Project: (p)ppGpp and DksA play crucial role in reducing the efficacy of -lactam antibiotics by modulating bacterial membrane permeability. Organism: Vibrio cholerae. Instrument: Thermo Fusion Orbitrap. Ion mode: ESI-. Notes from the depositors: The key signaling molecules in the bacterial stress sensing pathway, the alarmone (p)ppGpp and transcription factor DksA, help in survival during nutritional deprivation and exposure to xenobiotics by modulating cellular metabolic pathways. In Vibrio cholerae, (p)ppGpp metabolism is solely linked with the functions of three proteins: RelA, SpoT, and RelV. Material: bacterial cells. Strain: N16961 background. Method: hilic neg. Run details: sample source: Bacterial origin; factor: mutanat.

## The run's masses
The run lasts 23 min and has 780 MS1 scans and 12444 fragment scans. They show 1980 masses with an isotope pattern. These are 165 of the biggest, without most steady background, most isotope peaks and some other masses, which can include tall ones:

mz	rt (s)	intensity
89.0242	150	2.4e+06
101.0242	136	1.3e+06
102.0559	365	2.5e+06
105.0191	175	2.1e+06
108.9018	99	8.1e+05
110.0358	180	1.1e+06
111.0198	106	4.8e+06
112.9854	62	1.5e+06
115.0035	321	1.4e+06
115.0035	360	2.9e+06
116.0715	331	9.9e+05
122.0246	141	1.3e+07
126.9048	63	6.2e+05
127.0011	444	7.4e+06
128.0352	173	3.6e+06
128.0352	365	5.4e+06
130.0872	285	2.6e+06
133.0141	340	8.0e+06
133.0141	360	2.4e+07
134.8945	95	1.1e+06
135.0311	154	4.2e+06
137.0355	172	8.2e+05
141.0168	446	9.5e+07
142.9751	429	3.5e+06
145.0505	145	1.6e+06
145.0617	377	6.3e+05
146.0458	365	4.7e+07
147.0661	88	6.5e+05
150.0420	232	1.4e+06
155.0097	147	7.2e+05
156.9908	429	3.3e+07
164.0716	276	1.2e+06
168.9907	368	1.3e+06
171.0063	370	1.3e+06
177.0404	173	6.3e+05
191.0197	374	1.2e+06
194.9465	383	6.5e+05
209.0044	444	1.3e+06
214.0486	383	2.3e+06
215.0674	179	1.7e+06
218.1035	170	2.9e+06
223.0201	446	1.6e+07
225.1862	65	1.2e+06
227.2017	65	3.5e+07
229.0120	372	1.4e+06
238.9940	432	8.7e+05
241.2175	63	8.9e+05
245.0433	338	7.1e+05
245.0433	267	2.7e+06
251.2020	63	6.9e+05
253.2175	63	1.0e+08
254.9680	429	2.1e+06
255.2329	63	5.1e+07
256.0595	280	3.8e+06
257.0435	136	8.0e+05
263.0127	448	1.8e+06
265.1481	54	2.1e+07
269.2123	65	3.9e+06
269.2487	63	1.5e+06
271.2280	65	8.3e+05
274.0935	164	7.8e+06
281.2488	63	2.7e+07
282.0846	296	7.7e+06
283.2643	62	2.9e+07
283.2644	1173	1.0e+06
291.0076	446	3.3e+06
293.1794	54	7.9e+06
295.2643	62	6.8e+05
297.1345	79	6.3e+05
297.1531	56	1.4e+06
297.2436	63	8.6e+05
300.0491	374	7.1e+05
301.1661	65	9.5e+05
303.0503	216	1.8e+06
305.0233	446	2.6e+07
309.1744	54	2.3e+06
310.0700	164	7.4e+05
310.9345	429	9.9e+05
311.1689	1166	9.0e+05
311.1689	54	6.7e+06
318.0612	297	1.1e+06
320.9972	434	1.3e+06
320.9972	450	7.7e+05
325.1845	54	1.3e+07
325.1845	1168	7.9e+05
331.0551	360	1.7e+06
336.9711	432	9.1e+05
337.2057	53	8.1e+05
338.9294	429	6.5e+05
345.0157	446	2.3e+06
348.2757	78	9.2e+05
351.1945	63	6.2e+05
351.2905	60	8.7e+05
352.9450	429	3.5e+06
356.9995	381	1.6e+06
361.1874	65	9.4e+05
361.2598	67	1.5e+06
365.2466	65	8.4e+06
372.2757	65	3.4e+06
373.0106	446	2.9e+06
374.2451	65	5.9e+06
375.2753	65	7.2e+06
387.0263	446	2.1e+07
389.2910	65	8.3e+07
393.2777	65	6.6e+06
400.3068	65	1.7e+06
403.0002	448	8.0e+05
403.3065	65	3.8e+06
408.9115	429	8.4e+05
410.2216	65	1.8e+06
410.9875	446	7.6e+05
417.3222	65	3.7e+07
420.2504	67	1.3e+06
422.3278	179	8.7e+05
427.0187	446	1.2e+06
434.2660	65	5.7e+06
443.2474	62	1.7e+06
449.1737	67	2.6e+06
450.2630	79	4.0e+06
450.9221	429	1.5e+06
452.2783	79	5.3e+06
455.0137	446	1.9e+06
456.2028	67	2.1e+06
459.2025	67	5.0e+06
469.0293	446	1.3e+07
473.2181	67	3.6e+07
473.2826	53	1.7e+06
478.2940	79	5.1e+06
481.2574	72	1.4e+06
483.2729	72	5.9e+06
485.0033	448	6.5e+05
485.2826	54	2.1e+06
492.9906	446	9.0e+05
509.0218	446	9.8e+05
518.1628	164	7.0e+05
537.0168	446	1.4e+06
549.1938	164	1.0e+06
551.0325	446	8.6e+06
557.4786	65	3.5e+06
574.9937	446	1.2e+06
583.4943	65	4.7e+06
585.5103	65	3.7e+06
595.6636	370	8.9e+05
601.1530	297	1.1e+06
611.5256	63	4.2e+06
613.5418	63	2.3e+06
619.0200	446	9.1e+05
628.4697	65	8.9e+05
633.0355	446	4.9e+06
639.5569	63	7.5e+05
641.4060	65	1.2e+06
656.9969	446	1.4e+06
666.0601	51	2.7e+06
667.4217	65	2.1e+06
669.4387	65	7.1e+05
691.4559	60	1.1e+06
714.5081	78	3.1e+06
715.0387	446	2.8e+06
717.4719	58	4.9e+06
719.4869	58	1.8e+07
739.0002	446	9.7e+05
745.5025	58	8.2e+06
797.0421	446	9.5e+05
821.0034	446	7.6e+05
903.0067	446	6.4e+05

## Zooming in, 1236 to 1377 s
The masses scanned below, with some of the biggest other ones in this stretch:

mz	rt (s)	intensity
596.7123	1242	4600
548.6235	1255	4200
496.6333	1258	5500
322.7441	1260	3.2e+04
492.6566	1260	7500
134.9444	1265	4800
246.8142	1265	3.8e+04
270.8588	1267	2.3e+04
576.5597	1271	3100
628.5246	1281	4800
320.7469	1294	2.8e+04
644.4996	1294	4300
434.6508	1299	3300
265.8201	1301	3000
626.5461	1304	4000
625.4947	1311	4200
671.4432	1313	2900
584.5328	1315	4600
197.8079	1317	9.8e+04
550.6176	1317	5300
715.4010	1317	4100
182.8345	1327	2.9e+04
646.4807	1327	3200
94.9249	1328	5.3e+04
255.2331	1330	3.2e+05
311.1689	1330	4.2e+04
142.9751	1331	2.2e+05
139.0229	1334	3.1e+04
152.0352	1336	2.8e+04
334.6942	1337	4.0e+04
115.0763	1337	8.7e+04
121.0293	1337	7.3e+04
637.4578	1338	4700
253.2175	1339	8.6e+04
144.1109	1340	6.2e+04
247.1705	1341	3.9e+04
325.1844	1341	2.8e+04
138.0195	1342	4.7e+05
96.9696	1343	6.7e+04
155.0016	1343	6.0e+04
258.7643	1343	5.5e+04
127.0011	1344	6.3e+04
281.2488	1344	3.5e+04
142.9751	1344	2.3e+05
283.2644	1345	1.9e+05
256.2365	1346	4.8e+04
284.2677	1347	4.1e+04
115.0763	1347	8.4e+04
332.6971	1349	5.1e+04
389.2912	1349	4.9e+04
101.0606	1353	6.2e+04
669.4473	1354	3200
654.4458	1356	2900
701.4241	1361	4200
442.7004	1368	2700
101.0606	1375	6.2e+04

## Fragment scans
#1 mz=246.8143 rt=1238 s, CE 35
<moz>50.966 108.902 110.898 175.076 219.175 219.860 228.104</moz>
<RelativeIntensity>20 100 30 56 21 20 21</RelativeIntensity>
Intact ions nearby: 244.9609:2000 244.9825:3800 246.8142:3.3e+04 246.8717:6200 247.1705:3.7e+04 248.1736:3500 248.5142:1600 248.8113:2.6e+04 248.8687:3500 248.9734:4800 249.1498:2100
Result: Reads as inorganic or metal-containing ion. This scan alone may not settle the call. (p = 0.78) The spectrum may be mixed.

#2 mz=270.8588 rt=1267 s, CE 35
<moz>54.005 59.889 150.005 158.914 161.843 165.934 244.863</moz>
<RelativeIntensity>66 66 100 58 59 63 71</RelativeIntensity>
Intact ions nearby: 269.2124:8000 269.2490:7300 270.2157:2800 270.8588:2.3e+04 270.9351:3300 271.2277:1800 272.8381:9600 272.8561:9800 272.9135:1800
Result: Reads as inorganic or metal-containing ion. (p = 0.65)

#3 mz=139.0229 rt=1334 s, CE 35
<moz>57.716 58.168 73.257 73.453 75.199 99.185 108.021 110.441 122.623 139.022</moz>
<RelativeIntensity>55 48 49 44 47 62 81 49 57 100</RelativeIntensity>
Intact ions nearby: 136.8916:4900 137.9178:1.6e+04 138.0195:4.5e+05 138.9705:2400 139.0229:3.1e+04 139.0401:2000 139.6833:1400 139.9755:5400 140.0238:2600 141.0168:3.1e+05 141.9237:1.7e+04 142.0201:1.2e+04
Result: Composition C6H4NO3-; not identified further. The selected precursor is its M+1 isotope peak.

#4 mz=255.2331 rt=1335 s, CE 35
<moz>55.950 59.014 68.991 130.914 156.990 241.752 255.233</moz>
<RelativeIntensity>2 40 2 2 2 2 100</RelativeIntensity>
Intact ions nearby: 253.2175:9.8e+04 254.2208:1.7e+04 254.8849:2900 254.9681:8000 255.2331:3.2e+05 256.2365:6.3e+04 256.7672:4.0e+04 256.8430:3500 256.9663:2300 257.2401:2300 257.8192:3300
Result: Tentative composition C16H31O2-. (p = 0.88).
Assigned peaks:
- 59.014: C2H3O2-
- 255.233: precursor
Structure candidates for C16H32O2 [M-H]-, most likely first:
- 0.11 tetradecan-2-yl acetate, CCCCCCCCCCCCC(C)OC(C)=O
- 0.09 tetradecan-6-yl acetate, CCCCCCCCC(CCCCC)OC(C)=O
- 0.09 Tetradecyl acetate, CCCCCCCCCCCCCCOC(C)=O
- 0.08 tetradecan-7-yl acetate, CCCCCCCC(CCCCCC)OC(C)=O
- 0.63 other

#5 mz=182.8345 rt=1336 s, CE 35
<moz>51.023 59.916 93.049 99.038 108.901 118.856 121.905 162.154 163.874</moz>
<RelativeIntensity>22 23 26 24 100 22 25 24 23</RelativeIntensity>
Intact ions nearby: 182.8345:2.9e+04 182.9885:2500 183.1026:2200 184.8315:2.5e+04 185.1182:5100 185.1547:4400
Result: Reads as inorganic or metal-containing ion. This scan alone may not settle the call. (p = 0.78)

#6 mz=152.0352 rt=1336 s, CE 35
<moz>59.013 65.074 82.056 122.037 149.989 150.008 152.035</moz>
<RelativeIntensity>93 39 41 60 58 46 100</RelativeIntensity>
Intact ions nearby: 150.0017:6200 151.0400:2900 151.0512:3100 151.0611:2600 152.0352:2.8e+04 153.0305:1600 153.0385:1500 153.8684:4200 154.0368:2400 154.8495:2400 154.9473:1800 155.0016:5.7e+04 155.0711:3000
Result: Ion C7H6NO3-, likely [M-H]- of C7H7NO3; structure open.

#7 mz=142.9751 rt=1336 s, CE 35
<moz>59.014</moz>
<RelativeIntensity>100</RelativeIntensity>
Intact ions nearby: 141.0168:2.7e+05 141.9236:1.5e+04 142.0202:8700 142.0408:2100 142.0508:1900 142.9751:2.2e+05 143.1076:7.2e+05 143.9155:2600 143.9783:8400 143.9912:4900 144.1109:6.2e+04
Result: Tentative composition C2H4ClO5-. This ion alone may not settle the call. (p = 0.86) The spectrum may be mixed.

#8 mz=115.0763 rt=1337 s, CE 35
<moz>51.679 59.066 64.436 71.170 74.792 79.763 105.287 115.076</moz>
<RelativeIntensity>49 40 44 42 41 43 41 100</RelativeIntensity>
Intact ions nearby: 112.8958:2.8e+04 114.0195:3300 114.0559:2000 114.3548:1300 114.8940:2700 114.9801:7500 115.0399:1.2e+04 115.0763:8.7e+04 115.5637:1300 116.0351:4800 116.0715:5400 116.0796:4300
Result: Tentative composition C6H11O2-. This scan alone may not settle the call. Much of the strong signal is not assigned to this ion.

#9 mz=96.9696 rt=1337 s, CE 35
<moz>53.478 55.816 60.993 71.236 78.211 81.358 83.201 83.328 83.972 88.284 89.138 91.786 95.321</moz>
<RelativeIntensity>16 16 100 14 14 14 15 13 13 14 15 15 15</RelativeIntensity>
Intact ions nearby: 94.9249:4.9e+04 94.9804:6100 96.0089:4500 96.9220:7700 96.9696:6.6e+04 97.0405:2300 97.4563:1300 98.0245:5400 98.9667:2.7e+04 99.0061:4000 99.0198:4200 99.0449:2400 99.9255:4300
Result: Tentative composition CH2ClO3-. This scan alone may not settle the call. Much of the strong signal is not assigned to this ion.

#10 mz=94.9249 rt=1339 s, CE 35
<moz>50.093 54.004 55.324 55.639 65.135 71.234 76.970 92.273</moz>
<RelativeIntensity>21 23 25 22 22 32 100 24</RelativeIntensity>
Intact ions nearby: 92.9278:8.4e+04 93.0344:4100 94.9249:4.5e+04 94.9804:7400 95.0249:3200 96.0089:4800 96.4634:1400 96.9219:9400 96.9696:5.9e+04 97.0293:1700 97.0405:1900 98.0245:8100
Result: Reads as inorganic or metal-containing ion. This scan alone may not settle the call. (p = 0.78)

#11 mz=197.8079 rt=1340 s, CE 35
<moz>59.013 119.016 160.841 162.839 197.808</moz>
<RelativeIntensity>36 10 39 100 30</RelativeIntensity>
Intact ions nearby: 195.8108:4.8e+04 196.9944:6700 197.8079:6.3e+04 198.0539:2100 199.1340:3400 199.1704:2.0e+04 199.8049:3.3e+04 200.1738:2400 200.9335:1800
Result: Reads as inorganic or metal-containing ion. (p = 0.80)

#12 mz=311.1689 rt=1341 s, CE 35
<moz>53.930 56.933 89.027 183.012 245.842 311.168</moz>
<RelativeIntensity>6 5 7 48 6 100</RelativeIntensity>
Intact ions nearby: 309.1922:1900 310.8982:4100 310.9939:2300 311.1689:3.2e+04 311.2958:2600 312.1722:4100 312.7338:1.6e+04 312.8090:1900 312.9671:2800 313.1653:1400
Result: Ion C17H27O3S-, likely [M-H]- of C17H28O3S; structure open. (p = 0.73).
Assigned peaks:
- 183.012: C8H7O3S-
- 311.168: precursor
Structure candidates for C17H28O3S [M-H]-, most likely first:
- 0.28 C11-LAS, CCCCCCC(CCCC)c1ccc(S(=O)(=O)O)cc1
- 0.10 4-undecan-3-ylbenzenesulfonic acid, CCCCCCCCC(CC)c1ccc(S(=O)(=O)O)cc1
- 0.05 4-undecylbenzenesulfonic acid, CCCCCCCCCCCc1ccc(S(=O)(=O)O)cc1
- 0.57 other

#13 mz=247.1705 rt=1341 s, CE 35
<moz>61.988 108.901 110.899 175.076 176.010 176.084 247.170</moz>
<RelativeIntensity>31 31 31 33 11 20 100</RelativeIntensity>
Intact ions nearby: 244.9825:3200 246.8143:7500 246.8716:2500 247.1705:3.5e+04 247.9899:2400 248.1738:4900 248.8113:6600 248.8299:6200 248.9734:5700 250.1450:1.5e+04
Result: Tentative composition C16H23O2-.

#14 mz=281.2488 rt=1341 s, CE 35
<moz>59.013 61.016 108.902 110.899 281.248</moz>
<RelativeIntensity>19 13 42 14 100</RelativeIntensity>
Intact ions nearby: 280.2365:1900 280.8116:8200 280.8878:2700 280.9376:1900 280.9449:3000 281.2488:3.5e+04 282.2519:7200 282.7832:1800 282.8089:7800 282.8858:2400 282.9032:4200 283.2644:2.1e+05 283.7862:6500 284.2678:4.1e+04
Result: Tentative composition C18H33O2-.

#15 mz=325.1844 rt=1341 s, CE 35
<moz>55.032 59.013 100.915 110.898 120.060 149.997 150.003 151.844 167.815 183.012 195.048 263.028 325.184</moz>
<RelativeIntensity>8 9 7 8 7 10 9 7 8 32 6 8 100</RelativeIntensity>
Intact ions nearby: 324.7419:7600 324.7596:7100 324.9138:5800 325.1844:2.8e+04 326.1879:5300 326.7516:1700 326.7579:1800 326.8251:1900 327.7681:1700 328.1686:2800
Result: Tentative composition C18H29O3S-. This scan alone may not settle the call.

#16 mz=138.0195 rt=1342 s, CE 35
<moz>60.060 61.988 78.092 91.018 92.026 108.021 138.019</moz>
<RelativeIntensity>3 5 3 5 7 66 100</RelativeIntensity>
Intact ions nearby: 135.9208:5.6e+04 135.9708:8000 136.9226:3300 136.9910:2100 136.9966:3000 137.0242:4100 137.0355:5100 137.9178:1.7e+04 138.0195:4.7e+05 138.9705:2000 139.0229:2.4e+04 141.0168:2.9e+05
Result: Ion C6H4NO3-, likely [M-H]- of C6H5NO3; structure open.

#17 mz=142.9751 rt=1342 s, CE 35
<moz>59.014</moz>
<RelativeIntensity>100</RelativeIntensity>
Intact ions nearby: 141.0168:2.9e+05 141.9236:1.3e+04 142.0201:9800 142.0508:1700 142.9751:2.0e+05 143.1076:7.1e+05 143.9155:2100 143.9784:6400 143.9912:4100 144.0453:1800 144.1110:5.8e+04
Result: Tentative composition C2H4ClO5-. This ion alone may not settle the call. (p = 0.83) The spectrum may be mixed.

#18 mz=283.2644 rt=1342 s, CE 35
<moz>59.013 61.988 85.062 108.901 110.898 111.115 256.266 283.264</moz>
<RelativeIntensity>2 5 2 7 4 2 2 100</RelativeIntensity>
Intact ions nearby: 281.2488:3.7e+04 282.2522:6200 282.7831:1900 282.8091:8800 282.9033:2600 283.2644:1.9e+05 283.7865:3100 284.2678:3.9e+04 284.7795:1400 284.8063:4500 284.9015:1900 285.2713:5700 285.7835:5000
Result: Tentative composition C18H35O2-.

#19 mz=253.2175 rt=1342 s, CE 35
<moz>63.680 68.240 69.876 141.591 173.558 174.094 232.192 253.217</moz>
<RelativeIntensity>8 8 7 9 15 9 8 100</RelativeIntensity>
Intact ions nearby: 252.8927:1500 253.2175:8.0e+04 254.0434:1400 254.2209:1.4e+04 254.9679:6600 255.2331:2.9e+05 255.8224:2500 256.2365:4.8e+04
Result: Tentative composition C16H29O2-. This scan alone may not settle the call.

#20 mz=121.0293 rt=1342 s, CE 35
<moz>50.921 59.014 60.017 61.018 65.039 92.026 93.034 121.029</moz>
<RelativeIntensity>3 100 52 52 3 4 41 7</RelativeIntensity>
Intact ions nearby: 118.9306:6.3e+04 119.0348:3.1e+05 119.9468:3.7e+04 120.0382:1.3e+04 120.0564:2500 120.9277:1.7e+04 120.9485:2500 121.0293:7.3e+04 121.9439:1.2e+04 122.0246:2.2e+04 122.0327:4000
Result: Ion C7H5O2-, likely [M-H]- of C7H6O2; structure open.

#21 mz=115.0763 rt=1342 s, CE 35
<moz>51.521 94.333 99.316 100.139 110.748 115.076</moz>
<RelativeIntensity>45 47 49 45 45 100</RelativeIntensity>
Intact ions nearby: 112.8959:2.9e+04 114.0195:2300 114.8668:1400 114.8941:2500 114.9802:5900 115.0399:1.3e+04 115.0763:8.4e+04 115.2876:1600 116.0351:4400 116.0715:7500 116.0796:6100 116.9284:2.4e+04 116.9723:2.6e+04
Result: Tentative composition C6H11O2-. This scan alone may not settle the call. Much of the strong signal is not assigned to this ion.

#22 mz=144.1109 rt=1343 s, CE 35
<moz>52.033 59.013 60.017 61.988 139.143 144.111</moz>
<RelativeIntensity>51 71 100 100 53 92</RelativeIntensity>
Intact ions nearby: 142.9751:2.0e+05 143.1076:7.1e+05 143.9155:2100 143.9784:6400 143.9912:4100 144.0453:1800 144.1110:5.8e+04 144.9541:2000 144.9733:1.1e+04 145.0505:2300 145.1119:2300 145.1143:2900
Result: Composition C8H15O2-; not identified further. The selected precursor is its M+1 isotope peak.

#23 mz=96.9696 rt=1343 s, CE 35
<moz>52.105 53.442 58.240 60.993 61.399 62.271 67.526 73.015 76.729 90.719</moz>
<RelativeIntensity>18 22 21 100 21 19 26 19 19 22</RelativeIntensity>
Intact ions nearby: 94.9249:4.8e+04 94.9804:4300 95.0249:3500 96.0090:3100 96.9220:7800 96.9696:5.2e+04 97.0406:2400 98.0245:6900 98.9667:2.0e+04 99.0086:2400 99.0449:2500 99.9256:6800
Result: Tentative composition CH2ClO3-. This scan alone may not settle the call. Much of the strong signal is not assigned to this ion.

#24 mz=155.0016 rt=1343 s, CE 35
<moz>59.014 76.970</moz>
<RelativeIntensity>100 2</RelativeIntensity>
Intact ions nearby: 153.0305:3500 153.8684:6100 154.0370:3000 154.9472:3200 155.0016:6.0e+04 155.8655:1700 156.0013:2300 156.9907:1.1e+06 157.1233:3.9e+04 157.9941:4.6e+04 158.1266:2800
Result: Tentative composition C3H7O5S-. The call may need more than this one scan. (p = 0.83).
Assigned peaks:
- 59.014: C2H3O2- loss of CH4O3S
Structure candidates for C3H8O5S [M-H]-, most likely first:
- 0.45 LLQ, O=S(=O)(O)CC(O)CO
- 0.03 2,2-dihydroxypropane-1-sulfonic acid, CC(O)(O)CS(=O)(=O)O
- 0.52 other

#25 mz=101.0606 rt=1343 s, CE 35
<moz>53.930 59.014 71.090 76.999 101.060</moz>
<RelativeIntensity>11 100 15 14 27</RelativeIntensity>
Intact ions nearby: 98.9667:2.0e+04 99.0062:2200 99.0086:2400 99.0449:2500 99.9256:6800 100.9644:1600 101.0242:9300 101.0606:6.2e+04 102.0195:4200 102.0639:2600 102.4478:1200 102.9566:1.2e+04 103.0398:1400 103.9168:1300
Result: Tentative composition C5H9O2-. (p = 0.64).
Assigned peaks:
- 59.014: C2H3O2- loss of C3H6
- 101.060: precursor

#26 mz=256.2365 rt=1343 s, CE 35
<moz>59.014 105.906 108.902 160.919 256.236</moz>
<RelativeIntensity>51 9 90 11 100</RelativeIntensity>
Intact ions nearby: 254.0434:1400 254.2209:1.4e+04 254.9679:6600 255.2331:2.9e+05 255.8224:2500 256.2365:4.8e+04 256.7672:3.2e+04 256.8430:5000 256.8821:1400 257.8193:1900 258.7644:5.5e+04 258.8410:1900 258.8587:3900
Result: Composition C16H31O2-; not identified further. The selected precursor is its M+1 isotope peak.

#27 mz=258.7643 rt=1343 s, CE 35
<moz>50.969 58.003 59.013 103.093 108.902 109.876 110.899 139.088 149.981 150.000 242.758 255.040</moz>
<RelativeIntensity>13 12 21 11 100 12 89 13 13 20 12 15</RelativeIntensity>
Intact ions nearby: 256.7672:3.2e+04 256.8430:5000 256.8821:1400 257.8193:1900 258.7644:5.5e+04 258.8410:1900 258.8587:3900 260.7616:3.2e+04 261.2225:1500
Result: Reads as inorganic or metal-containing ion. (p = 0.80)

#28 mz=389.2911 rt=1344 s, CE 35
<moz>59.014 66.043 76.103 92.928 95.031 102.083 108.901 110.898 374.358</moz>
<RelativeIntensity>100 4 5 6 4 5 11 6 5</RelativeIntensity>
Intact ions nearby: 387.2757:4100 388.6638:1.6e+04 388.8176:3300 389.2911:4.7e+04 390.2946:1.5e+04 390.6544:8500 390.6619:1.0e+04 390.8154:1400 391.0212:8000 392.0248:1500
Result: Composition C21H41O6-; not identified further. This scan alone may not settle the call. (p = 0.94).
Assigned peaks:
- 59.014: C2H3O2-

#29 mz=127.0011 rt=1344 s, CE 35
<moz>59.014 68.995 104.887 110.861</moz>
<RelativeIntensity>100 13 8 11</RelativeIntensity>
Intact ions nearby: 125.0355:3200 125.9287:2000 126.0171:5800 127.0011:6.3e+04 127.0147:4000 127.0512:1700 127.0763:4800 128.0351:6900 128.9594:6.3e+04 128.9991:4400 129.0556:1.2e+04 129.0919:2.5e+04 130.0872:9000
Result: Tentative composition C3H2F3O2-. Much of the strong signal is not assigned to this ion.

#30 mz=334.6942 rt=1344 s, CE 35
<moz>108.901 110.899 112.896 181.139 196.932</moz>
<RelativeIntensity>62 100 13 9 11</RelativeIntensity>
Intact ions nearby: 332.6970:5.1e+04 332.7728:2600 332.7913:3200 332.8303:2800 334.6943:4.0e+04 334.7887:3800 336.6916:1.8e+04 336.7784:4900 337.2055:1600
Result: Reads as inorganic or metal-containing ion. (p = 0.80)

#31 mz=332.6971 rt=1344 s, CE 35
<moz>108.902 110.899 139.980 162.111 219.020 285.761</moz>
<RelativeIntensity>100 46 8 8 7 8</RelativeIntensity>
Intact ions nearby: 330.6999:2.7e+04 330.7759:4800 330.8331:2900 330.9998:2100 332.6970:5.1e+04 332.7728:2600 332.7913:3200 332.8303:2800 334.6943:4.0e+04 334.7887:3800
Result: Reads as inorganic or metal-containing ion. (p = 0.65)

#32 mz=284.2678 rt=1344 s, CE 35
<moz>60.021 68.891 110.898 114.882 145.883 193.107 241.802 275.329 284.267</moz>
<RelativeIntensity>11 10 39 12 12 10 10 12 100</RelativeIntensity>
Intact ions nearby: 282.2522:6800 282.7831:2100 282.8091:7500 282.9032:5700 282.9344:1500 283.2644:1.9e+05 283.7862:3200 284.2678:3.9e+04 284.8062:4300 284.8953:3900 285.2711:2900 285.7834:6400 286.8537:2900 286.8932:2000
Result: Tentative composition C18H35O2-. The selected precursor is its M+1 isotope peak.

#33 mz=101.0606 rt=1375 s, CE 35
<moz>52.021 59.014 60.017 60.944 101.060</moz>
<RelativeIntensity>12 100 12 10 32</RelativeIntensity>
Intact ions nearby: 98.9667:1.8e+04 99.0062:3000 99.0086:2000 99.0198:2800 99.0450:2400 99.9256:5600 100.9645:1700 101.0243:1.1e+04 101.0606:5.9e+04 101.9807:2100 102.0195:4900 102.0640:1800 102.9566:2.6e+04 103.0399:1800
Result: Composition C5H9O2-; not identified further. (p = 0.91).
Assigned peaks:
- 59.014: C2H3O2- loss of C3H6
- 101.060: precursor
Structure candidates for C5H10O2 [M-H]-, most likely first:
- 0.11 Propyl acetate, CCCOC(C)=O
- 0.11 Isopropyl acetate, CC(=O)OC(C)C
- 0.05 Methyl butyrate, CCCC(=O)OC
- 0.73 other

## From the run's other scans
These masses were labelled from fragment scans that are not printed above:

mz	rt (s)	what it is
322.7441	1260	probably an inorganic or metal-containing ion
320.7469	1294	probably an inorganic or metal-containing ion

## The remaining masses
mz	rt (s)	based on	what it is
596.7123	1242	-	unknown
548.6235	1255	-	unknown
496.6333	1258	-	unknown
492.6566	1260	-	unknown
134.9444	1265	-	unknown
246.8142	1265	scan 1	probably an inorganic or metal-containing ion
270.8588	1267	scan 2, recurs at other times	probably an inorganic or metal-containing ion (perhaps background, or a peak's tail)
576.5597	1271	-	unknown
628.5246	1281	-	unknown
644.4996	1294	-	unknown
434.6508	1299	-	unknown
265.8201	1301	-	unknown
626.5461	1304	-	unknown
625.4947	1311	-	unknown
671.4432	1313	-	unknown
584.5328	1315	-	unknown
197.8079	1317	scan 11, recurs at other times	probably an inorganic or metal-containing ion (perhaps background, or a peak's tail)
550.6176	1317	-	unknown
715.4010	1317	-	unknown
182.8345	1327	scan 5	probably an inorganic or metal-containing ion
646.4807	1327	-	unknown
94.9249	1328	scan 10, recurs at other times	probably an inorganic or metal-containing ion (perhaps background, or a peak's tail)
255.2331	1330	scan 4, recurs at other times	tentatively C16H31O2- (perhaps background, or a peak's tail)
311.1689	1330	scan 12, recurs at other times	probably C17H28O3S [M-H]- (perhaps background, or a peak's tail)
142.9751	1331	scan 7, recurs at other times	tentatively C2H4ClO5- (the spectrum may be mixed) (perhaps background, or a peak's tail)
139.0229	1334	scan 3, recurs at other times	perhaps an isotope peak of C6H4NO3- (perhaps background, or a peak's tail)
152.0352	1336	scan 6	probably C7H7NO3 [M-H]-
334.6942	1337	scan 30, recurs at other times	probably an inorganic or metal-containing ion (perhaps background, or a peak's tail)
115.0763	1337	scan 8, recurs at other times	tentatively C6H11O2- (the spectrum may be mixed) (perhaps background, or a peak's tail)
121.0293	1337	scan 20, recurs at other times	probably C7H6O2 [M-H]- (perhaps background, or a peak's tail)
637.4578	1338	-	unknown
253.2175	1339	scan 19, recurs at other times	tentatively C16H29O2- (perhaps background, or a peak's tail)
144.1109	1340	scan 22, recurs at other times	perhaps an isotope peak of C8H15O2- (perhaps background, or a peak's tail)
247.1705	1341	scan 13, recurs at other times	tentatively C16H23O2- (perhaps background, or a peak's tail)
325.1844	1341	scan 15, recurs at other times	tentatively C18H29O3S- (perhaps background, or a peak's tail)
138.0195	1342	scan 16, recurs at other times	probably C6H5NO3 [M-H]- (perhaps background, or a peak's tail)
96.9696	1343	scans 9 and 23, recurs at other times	tentatively CH2ClO3- (the spectrum may be mixed) (perhaps background, or a peak's tail)
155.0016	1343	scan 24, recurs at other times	tentatively C3H7O5S- (perhaps background, or a peak's tail)
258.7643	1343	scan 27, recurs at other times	probably an inorganic or metal-containing ion (perhaps background, or a peak's tail)
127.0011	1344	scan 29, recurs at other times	tentatively C3H2F3O2- (the spectrum may be mixed) (perhaps background, or a peak's tail)
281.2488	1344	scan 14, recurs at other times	tentatively C18H33O2- (perhaps background, or a peak's tail)
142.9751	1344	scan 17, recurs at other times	tentatively C2H4ClO5- (the spectrum may be mixed) (perhaps background, or a peak's tail)
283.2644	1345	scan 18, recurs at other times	tentatively C18H35O2- (perhaps background, or a peak's tail)
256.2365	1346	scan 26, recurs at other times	perhaps an isotope peak of C16H31O2- (perhaps background, or a peak's tail)
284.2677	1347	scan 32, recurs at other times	perhaps an isotope peak of C18H35O2- (perhaps background, or a peak's tail)
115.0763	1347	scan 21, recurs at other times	tentatively C6H11O2- (the spectrum may be mixed) (perhaps background, or a peak's tail)
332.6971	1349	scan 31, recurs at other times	probably an inorganic or metal-containing ion (perhaps background, or a peak's tail)
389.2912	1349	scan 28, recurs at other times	probably C21H41O6- (perhaps background, or a peak's tail)
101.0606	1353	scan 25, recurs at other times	tentatively C5H9O2- (perhaps background, or a peak's tail)
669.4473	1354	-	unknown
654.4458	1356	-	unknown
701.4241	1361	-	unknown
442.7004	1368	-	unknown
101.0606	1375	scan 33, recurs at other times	C5H9O2- (perhaps background, or a peak's tail)